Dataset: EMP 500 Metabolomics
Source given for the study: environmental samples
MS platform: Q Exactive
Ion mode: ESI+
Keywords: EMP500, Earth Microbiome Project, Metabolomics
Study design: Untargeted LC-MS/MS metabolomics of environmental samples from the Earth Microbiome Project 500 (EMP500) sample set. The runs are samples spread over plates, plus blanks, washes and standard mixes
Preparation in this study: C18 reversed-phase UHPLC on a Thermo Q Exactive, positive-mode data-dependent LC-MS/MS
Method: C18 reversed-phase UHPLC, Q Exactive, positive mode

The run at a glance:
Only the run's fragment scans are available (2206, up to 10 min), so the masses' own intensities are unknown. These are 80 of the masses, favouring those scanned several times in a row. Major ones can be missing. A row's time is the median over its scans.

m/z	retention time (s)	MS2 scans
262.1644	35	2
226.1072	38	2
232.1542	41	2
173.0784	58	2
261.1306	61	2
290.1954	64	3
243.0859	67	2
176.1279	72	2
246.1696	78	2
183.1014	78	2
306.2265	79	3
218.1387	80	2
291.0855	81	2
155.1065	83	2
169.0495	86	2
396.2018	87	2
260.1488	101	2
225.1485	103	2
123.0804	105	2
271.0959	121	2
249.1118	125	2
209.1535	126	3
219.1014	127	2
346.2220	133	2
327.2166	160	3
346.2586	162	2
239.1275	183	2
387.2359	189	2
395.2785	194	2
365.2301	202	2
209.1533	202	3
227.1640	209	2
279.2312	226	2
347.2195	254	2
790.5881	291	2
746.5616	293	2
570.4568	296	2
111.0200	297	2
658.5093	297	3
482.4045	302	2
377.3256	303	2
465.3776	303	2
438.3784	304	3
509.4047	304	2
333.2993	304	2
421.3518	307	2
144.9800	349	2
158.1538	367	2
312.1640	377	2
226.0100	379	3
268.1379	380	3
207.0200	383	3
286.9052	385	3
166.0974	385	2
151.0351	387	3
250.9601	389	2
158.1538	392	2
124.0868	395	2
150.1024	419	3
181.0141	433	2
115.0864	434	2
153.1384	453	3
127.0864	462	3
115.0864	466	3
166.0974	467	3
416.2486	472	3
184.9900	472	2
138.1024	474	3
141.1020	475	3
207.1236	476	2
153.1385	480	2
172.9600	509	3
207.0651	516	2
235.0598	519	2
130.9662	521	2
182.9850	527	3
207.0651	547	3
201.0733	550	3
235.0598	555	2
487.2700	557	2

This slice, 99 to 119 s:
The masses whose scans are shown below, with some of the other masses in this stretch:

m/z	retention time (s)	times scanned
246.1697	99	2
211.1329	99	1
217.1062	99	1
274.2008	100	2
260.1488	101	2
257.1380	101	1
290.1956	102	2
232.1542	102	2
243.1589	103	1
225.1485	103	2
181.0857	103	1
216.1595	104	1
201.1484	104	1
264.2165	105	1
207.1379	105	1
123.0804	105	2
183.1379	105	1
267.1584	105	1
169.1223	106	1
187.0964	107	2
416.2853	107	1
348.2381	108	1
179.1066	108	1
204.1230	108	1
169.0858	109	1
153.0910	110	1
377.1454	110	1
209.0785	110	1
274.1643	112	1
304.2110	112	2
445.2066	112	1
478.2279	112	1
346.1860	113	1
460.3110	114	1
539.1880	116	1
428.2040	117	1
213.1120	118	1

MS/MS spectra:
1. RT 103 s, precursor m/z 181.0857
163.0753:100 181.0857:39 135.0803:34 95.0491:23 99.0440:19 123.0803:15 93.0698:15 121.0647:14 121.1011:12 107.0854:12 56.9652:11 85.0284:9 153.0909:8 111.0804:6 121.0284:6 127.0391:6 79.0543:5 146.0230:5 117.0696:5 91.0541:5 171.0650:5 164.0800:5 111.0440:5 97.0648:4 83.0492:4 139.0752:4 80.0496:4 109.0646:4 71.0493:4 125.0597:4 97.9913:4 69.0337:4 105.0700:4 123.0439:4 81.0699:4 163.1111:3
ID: Composition C10H13O3+; not identified further.
Assigned peaks: 71.0493 C4H7O+ | 79.0543 C6H7+ | 83.0492 C5H7O+ | 85.0284 C4H5O2+ | 91.0541 C7H7+ | 93.0698 C7H9+ | 95.0491 C6H7O+ | 97.0648 C6H9O+ | 99.0440 C5H7O2+ | 107.0854 C8H11+ | 109.0646 C7H9O+ | 111.0440 C6H7O2+ | 111.0804 C7H11O+ | 117.0696 C9H9+ | 121.0284 C7H5O2+ | 121.0647 C8H9O+ | 123.0803 C8H11O+ | 127.0391 C6H7O3+ | 135.0803 C9H11O+ | 139.0752 C8H11O2+ | 153.0909 C9H13O2+ | 163.0753 C10H11O2+ | 181.0857 precursor

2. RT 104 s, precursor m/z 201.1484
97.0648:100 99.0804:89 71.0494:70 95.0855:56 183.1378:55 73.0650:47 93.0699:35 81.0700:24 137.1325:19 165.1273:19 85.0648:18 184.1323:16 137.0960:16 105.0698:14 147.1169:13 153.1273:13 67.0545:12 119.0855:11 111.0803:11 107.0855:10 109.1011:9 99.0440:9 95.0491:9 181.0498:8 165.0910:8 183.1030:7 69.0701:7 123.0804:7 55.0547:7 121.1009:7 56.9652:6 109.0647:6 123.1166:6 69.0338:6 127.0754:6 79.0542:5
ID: Composition C11H21O3+; not identified further.
Assigned peaks: 55.0547 C4H7+ | 67.0545 C5H7+ | 69.0338 C4H5O+ | 69.0701 C5H9+ | 71.0494 C4H7O+ | 73.0650 C4H9O+ | 79.0542 C6H7+ | 81.0700 C6H9+ | 85.0648 C5H9O+ | 93.0699 C7H9+ | 95.0491 C6H7O+ | 95.0855 C7H11+ | 97.0648 C6H9O+ | 99.0440 C5H7O2+ | 99.0804 C6H11O+ | 105.0698 C8H9+ | 107.0855 C8H11+ | 109.0647 C7H9O+ | 109.1011 C8H13+ | 111.0803 C7H11O+ | 119.0855 C9H11+ | 121.1009 C9H13+ | 123.0804 C8H11O+ | 123.1166 C9H15+ | 127.0754 C7H11O2+ | 137.0960 C9H13O+ | 137.1325 C10H17+ | 147.1169 C11H15+ | 153.1273 C10H17O+ | 165.1273 C11H17O+ | 183.1378 C11H19O2+

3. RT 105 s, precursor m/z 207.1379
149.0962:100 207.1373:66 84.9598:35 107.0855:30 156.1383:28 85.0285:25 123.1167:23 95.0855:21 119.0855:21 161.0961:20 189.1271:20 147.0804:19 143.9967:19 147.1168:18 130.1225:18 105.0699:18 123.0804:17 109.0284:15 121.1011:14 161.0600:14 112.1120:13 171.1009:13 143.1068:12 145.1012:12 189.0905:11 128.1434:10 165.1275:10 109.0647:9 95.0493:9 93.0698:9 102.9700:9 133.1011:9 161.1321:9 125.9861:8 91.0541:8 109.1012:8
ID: Composition C13H19O2+; not identified further.
Assigned peaks: 85.0285 C4H5O2+ | 91.0541 C7H7+ | 93.0698 C7H9+ | 95.0493 C6H7O+ | 95.0855 C7H11+ | 105.0699 C8H9+ | 107.0855 C8H11+ | 109.0284 C6H5O2+ | 109.0647 C7H9O+ | 109.1012 C8H13+ | 119.0855 C9H11+ | 121.1011 C9H13+ | 123.0804 C8H11O+ | 123.1167 C9H15+ | 133.1011 C10H13+ | 143.1068 C8H15O2+ | 145.1012 C11H13+ | 147.0804 C10H11O+ | 147.1168 C11H15+ | 149.0962 C10H13O+ | 161.0961 C11H13O+ | 161.1321 C12H17+ | 165.1275 C11H17O+ | 189.1271 C13H17O+ | 207.1373 precursor

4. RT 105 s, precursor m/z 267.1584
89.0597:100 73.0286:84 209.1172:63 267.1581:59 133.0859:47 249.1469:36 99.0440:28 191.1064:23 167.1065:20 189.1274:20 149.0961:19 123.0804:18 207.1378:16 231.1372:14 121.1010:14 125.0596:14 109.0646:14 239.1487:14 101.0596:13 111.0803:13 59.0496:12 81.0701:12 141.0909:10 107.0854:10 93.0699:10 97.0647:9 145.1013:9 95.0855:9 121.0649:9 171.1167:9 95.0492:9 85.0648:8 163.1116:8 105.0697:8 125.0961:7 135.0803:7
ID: Best ion formula, uncertain: C15H23O4+.
Assigned peaks: 59.0496 C3H7O+ | 73.0286 C3H5O2+ | 81.0701 C6H9+ | 85.0648 C5H9O+ | 93.0699 C7H9+ | 95.0492 C6H7O+ | 95.0855 C7H11+ | 97.0647 C6H9O+ | 99.0440 C5H7O2+ | 101.0596 C5H9O2+ | 105.0697 C8H9+ | 107.0854 C8H11+ | 109.0646 C7H9O+ | 111.0803 C7H11O+ | 121.0649 C8H9O+ | 121.1010 C9H13+ | 123.0804 C8H11O+ | 125.0596 C7H9O2+ | 125.0961 C8H13O+ | 135.0803 C9H11O+ | 141.0909 C8H13O2+ | 145.1013 C11H13+ | 149.0961 C10H13O+ | 163.1116 C11H15O+ | 167.1065 C10H15O2+ | 171.1167 C13H15+ | 189.1274 C13H17O+ | 191.1064 C12H15O2+ | 207.1378 C13H19O2+ | 209.1172 C12H17O3+ | 231.1372 C15H19O2+ | 267.1581 precursor

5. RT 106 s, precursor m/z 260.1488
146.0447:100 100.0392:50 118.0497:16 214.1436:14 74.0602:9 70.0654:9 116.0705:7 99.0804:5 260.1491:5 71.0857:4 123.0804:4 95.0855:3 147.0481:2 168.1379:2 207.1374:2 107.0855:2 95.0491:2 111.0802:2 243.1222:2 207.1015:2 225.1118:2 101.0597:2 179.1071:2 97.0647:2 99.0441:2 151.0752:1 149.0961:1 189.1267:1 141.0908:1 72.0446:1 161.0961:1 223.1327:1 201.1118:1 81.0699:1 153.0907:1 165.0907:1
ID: Ion C12H22NO5+, likely [M+H]+ of C12H21NO5; structure open. Class: Carboxylic acids and derivatives.
Assigned peaks: 70.0654 C4H8N+ | 71.0857 C5H11+ | 74.0602 C3H8NO+ | 99.0804 C6H11O+ | 100.0392 C4H6NO2+ | 116.0705 C5H10NO2+ | 118.0497 C4H8NO3+ | 146.0447 C5H8NO4+ | 214.1436 C11H20NO3+ | 260.1491 precursor
Ranked candidates for C12H21NO5 [M+H]+: CCCCCC(=O)CC(NC(C)C(=O)O)C(=O)O (in silico) 20% | not listed 80%

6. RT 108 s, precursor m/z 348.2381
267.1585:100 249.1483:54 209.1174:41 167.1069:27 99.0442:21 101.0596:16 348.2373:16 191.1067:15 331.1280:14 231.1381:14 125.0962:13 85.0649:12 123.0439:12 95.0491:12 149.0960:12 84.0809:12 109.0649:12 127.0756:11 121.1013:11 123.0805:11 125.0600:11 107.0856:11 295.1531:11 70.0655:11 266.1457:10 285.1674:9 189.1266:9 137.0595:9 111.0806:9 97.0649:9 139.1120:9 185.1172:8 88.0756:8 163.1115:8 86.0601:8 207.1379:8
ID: Best ion formula, uncertain: C17H34NO6+.
Assigned peaks: 85.0649 C5H9O+ | 95.0491 C6H7O+ | 97.0649 C6H9O+ | 99.0442 C5H7O2+ | 101.0596 C5H9O2+ | 107.0856 C8H11+ | 109.0649 C7H9O+ | 111.0806 C7H11O+ | 121.1013 C9H13+ | 123.0439 C7H7O2+ | 123.0805 C8H11O+ | 125.0600 C7H9O2+ | 125.0962 C8H13O+ | 127.0756 C7H11O2+ | 137.0595 C8H9O2+ | 139.1120 C9H15O+ | 149.0960 C10H13O+ | 163.1115 C11H15O+ | 167.1069 C10H15O2+ | 185.1172 C10H17O3+ | 189.1266 C13H17O+ | 191.1067 C12H15O2+ | 231.1381 C15H19O2+ | 249.1483 C15H21O3+ | 267.1585 C15H23O4+ | 348.2373 precursor

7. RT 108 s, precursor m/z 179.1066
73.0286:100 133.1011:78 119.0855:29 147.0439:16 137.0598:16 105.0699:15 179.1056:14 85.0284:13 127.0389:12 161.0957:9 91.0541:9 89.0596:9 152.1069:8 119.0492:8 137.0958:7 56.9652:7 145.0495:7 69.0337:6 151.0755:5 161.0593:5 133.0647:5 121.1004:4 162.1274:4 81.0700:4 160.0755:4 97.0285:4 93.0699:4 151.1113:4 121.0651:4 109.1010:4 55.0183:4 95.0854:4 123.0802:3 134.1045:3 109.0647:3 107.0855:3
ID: Composition C11H15O2+; not identified further.
Assigned peaks: 69.0337 C4H5O+ | 73.0286 C3H5O2+ | 81.0700 C6H9+ | 85.0284 C4H5O2+ | 91.0541 C7H7+ | 93.0699 C7H9+ | 97.0285 C5H5O2+ | 105.0699 C8H9+ | 109.1010 C8H13+ | 119.0492 C8H7O+ | 119.0855 C9H11+ | 121.0651 C8H9O+ | 121.1004 C9H13+ | 133.0647 C9H9O+ | 133.1011 C10H13+ | 137.0598 C8H9O2+ | 137.0958 C9H13O+ | 151.0755 C9H11O2+ | 151.1113 C10H15O+ | 161.0957 C11H13O+ | 179.1056 precursor

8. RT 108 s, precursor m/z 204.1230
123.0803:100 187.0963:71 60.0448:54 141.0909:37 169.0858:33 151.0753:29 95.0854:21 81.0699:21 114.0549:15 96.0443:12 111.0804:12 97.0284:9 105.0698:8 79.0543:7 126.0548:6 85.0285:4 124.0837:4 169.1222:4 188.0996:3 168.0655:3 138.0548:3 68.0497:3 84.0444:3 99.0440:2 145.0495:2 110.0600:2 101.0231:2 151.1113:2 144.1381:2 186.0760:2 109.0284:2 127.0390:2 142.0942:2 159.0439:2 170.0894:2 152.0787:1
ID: Composition C9H18NO4+; not identified further.
Assigned peaks: 79.0543 C6H7+ | 81.0699 C6H9+ | 85.0285 C4H5O2+ | 95.0854 C7H11+ | 97.0284 C5H5O2+ | 105.0698 C8H9+ | 111.0804 C7H11O+ | 123.0803 C8H11O+ | 141.0909 C8H13O2+ | 151.0753 C9H11O2+ | 169.0858 C9H13O3+ | 187.0963 C9H15O4+

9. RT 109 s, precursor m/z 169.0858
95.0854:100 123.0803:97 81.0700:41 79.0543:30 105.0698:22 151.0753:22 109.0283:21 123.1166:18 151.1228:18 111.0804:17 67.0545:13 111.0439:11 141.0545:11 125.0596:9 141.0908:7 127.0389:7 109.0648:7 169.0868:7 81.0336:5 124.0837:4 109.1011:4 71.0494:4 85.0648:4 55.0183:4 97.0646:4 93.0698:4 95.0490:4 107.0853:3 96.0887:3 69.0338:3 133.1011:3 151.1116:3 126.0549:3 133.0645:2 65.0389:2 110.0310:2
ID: Composition C9H13O3+; not identified further.
Assigned peaks: 67.0545 C5H7+ | 71.0494 C4H7O+ | 79.0543 C6H7+ | 81.0336 C5H5O+ | 81.0700 C6H9+ | 95.0854 C7H11+ | 105.0698 C8H9+ | 109.0283 C6H5O2+ | 109.0648 C7H9O+ | 111.0439 C6H7O2+ | 111.0804 C7H11O+ | 123.0803 C8H11O+ | 125.0596 C7H9O2+ | 127.0389 C6H7O3+ | 141.0545 C7H9O3+ | 141.0908 C8H13O2+ | 151.0753 C9H11O2+ | 169.0868 precursor

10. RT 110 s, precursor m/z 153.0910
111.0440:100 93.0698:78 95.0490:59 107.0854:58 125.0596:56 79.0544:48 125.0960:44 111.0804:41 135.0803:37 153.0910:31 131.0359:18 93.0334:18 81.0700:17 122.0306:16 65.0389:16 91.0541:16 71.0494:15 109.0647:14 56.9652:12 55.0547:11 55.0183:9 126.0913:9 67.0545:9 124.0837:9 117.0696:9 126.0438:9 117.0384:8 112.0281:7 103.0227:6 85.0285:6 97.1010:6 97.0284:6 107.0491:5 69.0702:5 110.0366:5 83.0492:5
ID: Composition C9H13O2+; not identified further.
Assigned peaks: 55.0183 C3H3O+ | 55.0547 C4H7+ | 65.0389 C5H5+ | 67.0545 C5H7+ | 69.0702 C5H9+ | 71.0494 C4H7O+ | 79.0544 C6H7+ | 81.0700 C6H9+ | 83.0492 C5H7O+ | 85.0285 C4H5O2+ | 91.0541 C7H7+ | 93.0334 C6H5O+ | 93.0698 C7H9+ | 95.0490 C6H7O+ | 97.0284 C5H5O2+ | 97.1010 C7H13+ | 107.0491 C7H7O+ | 107.0854 C8H11+ | 109.0647 C7H9O+ | 111.0440 C6H7O2+ | 111.0804 C7H11O+ | 117.0696 C9H9+ | 125.0596 C7H9O2+ | 125.0960 C8H13O+ | 135.0803 C9H11O+ | 153.0910 precursor

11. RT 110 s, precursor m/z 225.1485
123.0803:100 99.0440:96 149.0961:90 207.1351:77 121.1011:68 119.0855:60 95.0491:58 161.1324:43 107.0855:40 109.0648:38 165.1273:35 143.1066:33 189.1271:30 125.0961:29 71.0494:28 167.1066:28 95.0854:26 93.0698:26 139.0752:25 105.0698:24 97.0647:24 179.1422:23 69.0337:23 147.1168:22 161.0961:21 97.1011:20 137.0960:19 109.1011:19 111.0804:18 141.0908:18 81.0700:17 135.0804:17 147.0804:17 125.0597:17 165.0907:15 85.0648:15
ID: Ion C13H21O3+, likely [M+H]+ of C13H20O3; structure open.
Assigned peaks: 69.0337 C4H5O+ | 71.0494 C4H7O+ | 81.0700 C6H9+ | 85.0648 C5H9O+ | 93.0698 C7H9+ | 95.0491 C6H7O+ | 95.0854 C7H11+ | 97.0647 C6H9O+ | 97.1011 C7H13+ | 99.0440 C5H7O2+ | 105.0698 C8H9+ | 107.0855 C8H11+ | 109.0648 C7H9O+ | 109.1011 C8H13+ | 111.0804 C7H11O+ | 119.0855 C9H11+ | 121.1011 C9H13+ | 123.0803 C8H11O+ | 125.0597 C7H9O2+ | 125.0961 C8H13O+ | 135.0804 C9H11O+ | 137.0960 C9H13O+ | 139.0752 C8H11O2+ | 141.0908 C8H13O2+ | 143.1066 C8H15O2+ | 147.0804 C10H11O+ | 147.1168 C11H15+ | 149.0961 C10H13O+ | 161.0961 C11H13O+ | 161.1324 C12H17+ | 165.0907 C10H13O2+ | 165.1273 C11H17O+ | 167.1066 C10H15O2+ | 179.1422 C12H19O+ | 189.1271 C13H17O+

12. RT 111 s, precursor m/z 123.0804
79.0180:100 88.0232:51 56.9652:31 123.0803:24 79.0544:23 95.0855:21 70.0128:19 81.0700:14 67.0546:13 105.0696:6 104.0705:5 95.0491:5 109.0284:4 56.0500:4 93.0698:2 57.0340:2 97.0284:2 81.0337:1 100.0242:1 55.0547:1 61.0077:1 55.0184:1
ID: Ion C8H11O+, likely [M+H]+ of C8H10O; structure open.
Assigned peaks: 67.0546 C5H7+ | 79.0180 C5H3O+ | 79.0544 C6H7+ | 81.0700 C6H9+ | 95.0491 C6H7O+ | 95.0855 C7H11+ | 105.0696 C8H9+ | 123.0803 precursor

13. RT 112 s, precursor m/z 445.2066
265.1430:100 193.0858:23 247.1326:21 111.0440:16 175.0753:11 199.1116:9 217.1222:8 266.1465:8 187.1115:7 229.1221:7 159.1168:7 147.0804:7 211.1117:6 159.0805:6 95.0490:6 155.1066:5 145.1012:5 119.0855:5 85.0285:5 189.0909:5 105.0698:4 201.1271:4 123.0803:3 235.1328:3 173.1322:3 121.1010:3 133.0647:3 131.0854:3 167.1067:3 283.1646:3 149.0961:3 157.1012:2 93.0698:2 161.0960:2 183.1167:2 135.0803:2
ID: [M+H]+ of C21H32O10; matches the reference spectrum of CC(C=CC1(O)C2(C)COC1(C)CC(OC1OC(CO)C(O)C(O)C1O)C2)=CC(=O)O. No standard was run, so an isomer is possible. Belongs to Lipids and lipid-like molecules / Prenol lipids.
Assigned peaks: 85.0285 C4H5O2+ | 95.0490 C6H7O+ | 105.0698 C8H9+ | 111.0440 C6H7O2+ | 119.0855 C9H11+ | 121.1010 C9H13+ | 123.0803 C8H11O+ | 131.0854 C10H11+ | 133.0647 C9H9O+ | 135.0803 C9H11O+ | 145.1012 C11H13+ | 147.0804 C10H11O+ | 157.1012 C12H13+ | 159.0805 C11H11O+ | 159.1168 C12H15+ | 161.0960 C11H13O+ | 173.1322 C13H17+ | 175.0753 C11H11O2+ | 183.1167 C14H15+ | 187.1115 C13H15O+ | 189.0909 C12H13O2+ | 193.0858 C11H13O3+ | 199.1116 C14H15O+ | 201.1271 C14H17O+ | 211.1117 C15H15O+ | 217.1222 C14H17O2+ | 229.1221 C15H17O2+ | 247.1326 C15H19O3+ | 265.1430 C15H21O4+

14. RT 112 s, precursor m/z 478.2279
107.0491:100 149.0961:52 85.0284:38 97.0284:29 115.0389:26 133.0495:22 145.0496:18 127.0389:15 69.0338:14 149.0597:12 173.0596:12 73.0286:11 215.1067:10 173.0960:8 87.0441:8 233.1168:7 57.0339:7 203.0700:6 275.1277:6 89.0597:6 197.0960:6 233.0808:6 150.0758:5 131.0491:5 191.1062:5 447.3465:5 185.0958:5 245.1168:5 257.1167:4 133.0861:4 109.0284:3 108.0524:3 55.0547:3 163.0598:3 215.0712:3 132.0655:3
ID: Ion C21H36NO11+, likely [M+NH4]+ of C21H32O11; structure open. Class: Fatty Acyls.
Assigned peaks: 57.0339 C3H5O+ | 69.0338 C4H5O+ | 73.0286 C3H5O2+ | 85.0284 C4H5O2+ | 87.0441 C4H7O2+ | 89.0597 C4H9O2+ | 97.0284 C5H5O2+ | 107.0491 C7H7O+ | 115.0389 C5H7O3+ | 127.0389 C6H7O3+ | 131.0491 C9H7O+ | 133.0495 C5H9O4+ | 145.0496 C6H9O4+ | 149.0597 C9H9O2+ | 149.0961 C10H13O+ | 150.0758 C5H12NO4+ | 173.0596 C11H9O2+ | 173.0960 C12H13O+ | 185.0958 C13H13O+ | 191.1062 C12H15O2+ | 197.0960 C14H13O+ | 203.0700 C12H11O3+ | 215.1067 C14H15O2+ | 233.0808 C13H13O4+ | 233.1168 C14H17O3+ | 245.1168 C15H17O3+ | 257.1167 C16H17O3+
Ranked candidates for C21H32O11 [M+NH4]+: CC(CCc1ccc(O)cc1)OC1OC(COC2OC(CO)C(O)C2O)C(O)C(O)C1O 20% | CC(CCc1ccc(O)cc1)OC1OC(COC2OCC(O)(CO)C2O)C(O)C(O)C1O 8% | CC(CCc1ccc(O)cc1)OC1OC(COC2OCC(O)C(O)C2O)C(O)C(O)C1O 7% | not listed 65%

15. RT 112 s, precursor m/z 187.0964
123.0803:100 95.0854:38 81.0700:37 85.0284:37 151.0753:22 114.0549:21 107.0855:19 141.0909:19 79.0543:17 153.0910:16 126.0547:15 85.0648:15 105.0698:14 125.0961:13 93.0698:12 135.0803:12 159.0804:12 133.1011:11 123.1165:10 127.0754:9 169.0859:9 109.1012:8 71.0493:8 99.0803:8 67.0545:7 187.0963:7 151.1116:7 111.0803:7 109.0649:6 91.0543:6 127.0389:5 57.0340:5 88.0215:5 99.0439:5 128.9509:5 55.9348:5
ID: Composition C9H15O4+; not identified further.
Assigned peaks: 57.0340 C3H5O+ | 67.0545 C5H7+ | 71.0493 C4H7O+ | 79.0543 C6H7+ | 81.0700 C6H9+ | 85.0284 C4H5O2+ | 85.0648 C5H9O+ | 91.0543 C7H7+ | 93.0698 C7H9+ | 95.0854 C7H11+ | 99.0439 C5H7O2+ | 99.0803 C6H11O+ | 105.0698 C8H9+ | 107.0855 C8H11+ | 109.0649 C7H9O+ | 109.1012 C8H13+ | 111.0803 C7H11O+ | 123.0803 C8H11O+ | 125.0961 C8H13O+ | 127.0389 C6H7O3+ | 127.0754 C7H11O2+ | 141.0909 C8H13O2+ | 151.0753 C9H11O2+ | 169.0859 C9H13O3+ | 187.0963 precursor

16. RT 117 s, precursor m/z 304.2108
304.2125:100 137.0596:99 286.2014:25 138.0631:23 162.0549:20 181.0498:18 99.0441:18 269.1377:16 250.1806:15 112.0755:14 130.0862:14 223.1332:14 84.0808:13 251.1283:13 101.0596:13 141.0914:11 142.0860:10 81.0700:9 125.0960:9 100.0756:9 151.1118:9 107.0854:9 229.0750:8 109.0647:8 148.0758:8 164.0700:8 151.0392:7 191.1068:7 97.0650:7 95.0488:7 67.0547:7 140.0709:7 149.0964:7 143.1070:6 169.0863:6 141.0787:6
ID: Ion C15H30NO5+; neutral C15H29NO5, RDBE 2; structure open.
Assigned peaks: 67.0547 C5H7+ | 81.0700 C6H9+ | 84.0808 C5H10N+ | 95.0488 C6H7O+ | 97.0650 C6H9O+ | 99.0441 C5H7O2+ | 100.0756 C5H10NO+ | 101.0596 C5H9O2+ | 107.0854 C8H11+ | 109.0647 C7H9O+ | 112.0755 C6H10NO+ | 125.0960 C8H13O+ | 130.0862 C6H12NO2+ | 137.0596 C8H9O2+ | 140.0709 C7H10NO2+ | 141.0914 C8H13O2+ | 142.0860 C7H12NO2+ | 143.1070 C8H15O2+ | 148.0758 C9H10NO+ | 149.0964 C10H13O+ | 151.0392 C8H7O3+ | 151.1118 C10H15O+ | 164.0700 C9H10NO2+ | 191.1068 C12H15O2+ | 223.1332 C13H19O3+ | 250.1806 C15H24NO2+ | 286.2014 C15H28NO4+ | 304.2125 precursor

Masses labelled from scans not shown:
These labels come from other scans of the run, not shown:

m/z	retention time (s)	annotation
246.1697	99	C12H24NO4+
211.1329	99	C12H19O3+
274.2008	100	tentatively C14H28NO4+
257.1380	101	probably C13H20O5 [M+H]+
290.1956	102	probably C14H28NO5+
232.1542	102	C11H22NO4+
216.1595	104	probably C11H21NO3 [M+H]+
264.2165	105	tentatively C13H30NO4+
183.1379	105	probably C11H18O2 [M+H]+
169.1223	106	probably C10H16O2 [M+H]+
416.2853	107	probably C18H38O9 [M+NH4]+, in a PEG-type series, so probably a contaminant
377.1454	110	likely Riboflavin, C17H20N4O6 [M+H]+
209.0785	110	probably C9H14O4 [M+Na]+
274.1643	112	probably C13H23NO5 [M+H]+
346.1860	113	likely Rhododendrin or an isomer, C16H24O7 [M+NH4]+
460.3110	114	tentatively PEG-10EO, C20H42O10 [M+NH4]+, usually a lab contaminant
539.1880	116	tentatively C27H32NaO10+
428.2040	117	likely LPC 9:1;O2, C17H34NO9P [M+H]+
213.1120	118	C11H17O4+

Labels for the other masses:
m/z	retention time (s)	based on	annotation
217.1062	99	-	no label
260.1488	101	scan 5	probably C12H21NO5 [M+H]+
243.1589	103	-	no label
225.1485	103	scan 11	probably C13H20O3 [M+H]+
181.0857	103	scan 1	C10H13O3+
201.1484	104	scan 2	C11H21O3+
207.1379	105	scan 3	C13H19O2+
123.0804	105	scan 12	probably C8H10O [M+H]+
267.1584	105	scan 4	tentatively C15H23O4+
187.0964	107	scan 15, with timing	probably [M+H]+ of the molecule that gives 209.0785 (C9H14O4)
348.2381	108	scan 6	tentatively C17H34NO6+
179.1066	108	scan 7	C11H15O2+
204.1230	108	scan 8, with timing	probably [M+NH4]+ of the molecule that gives 209.0785 (C9H14O4)
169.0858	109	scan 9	C9H13O3+
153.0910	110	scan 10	C9H13O2+
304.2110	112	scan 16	C15H30NO5+
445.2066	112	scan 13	putatively CC(C=CC1(O)C2(C)COC1(C)CC(OC1OC(CO)C(O)C(O)C1O)C2)=CC(=O)O or an isomer, C21H32O10 [M+H]+
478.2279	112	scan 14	probably C21H32O11 [M+NH4]+

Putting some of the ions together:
- At 110 s, 3 masses probably come from one molecule, C9H14O4: 209.0785 [M+Na]+, 187.0964 [M+H]+ and 204.1230 [M+NH4]+.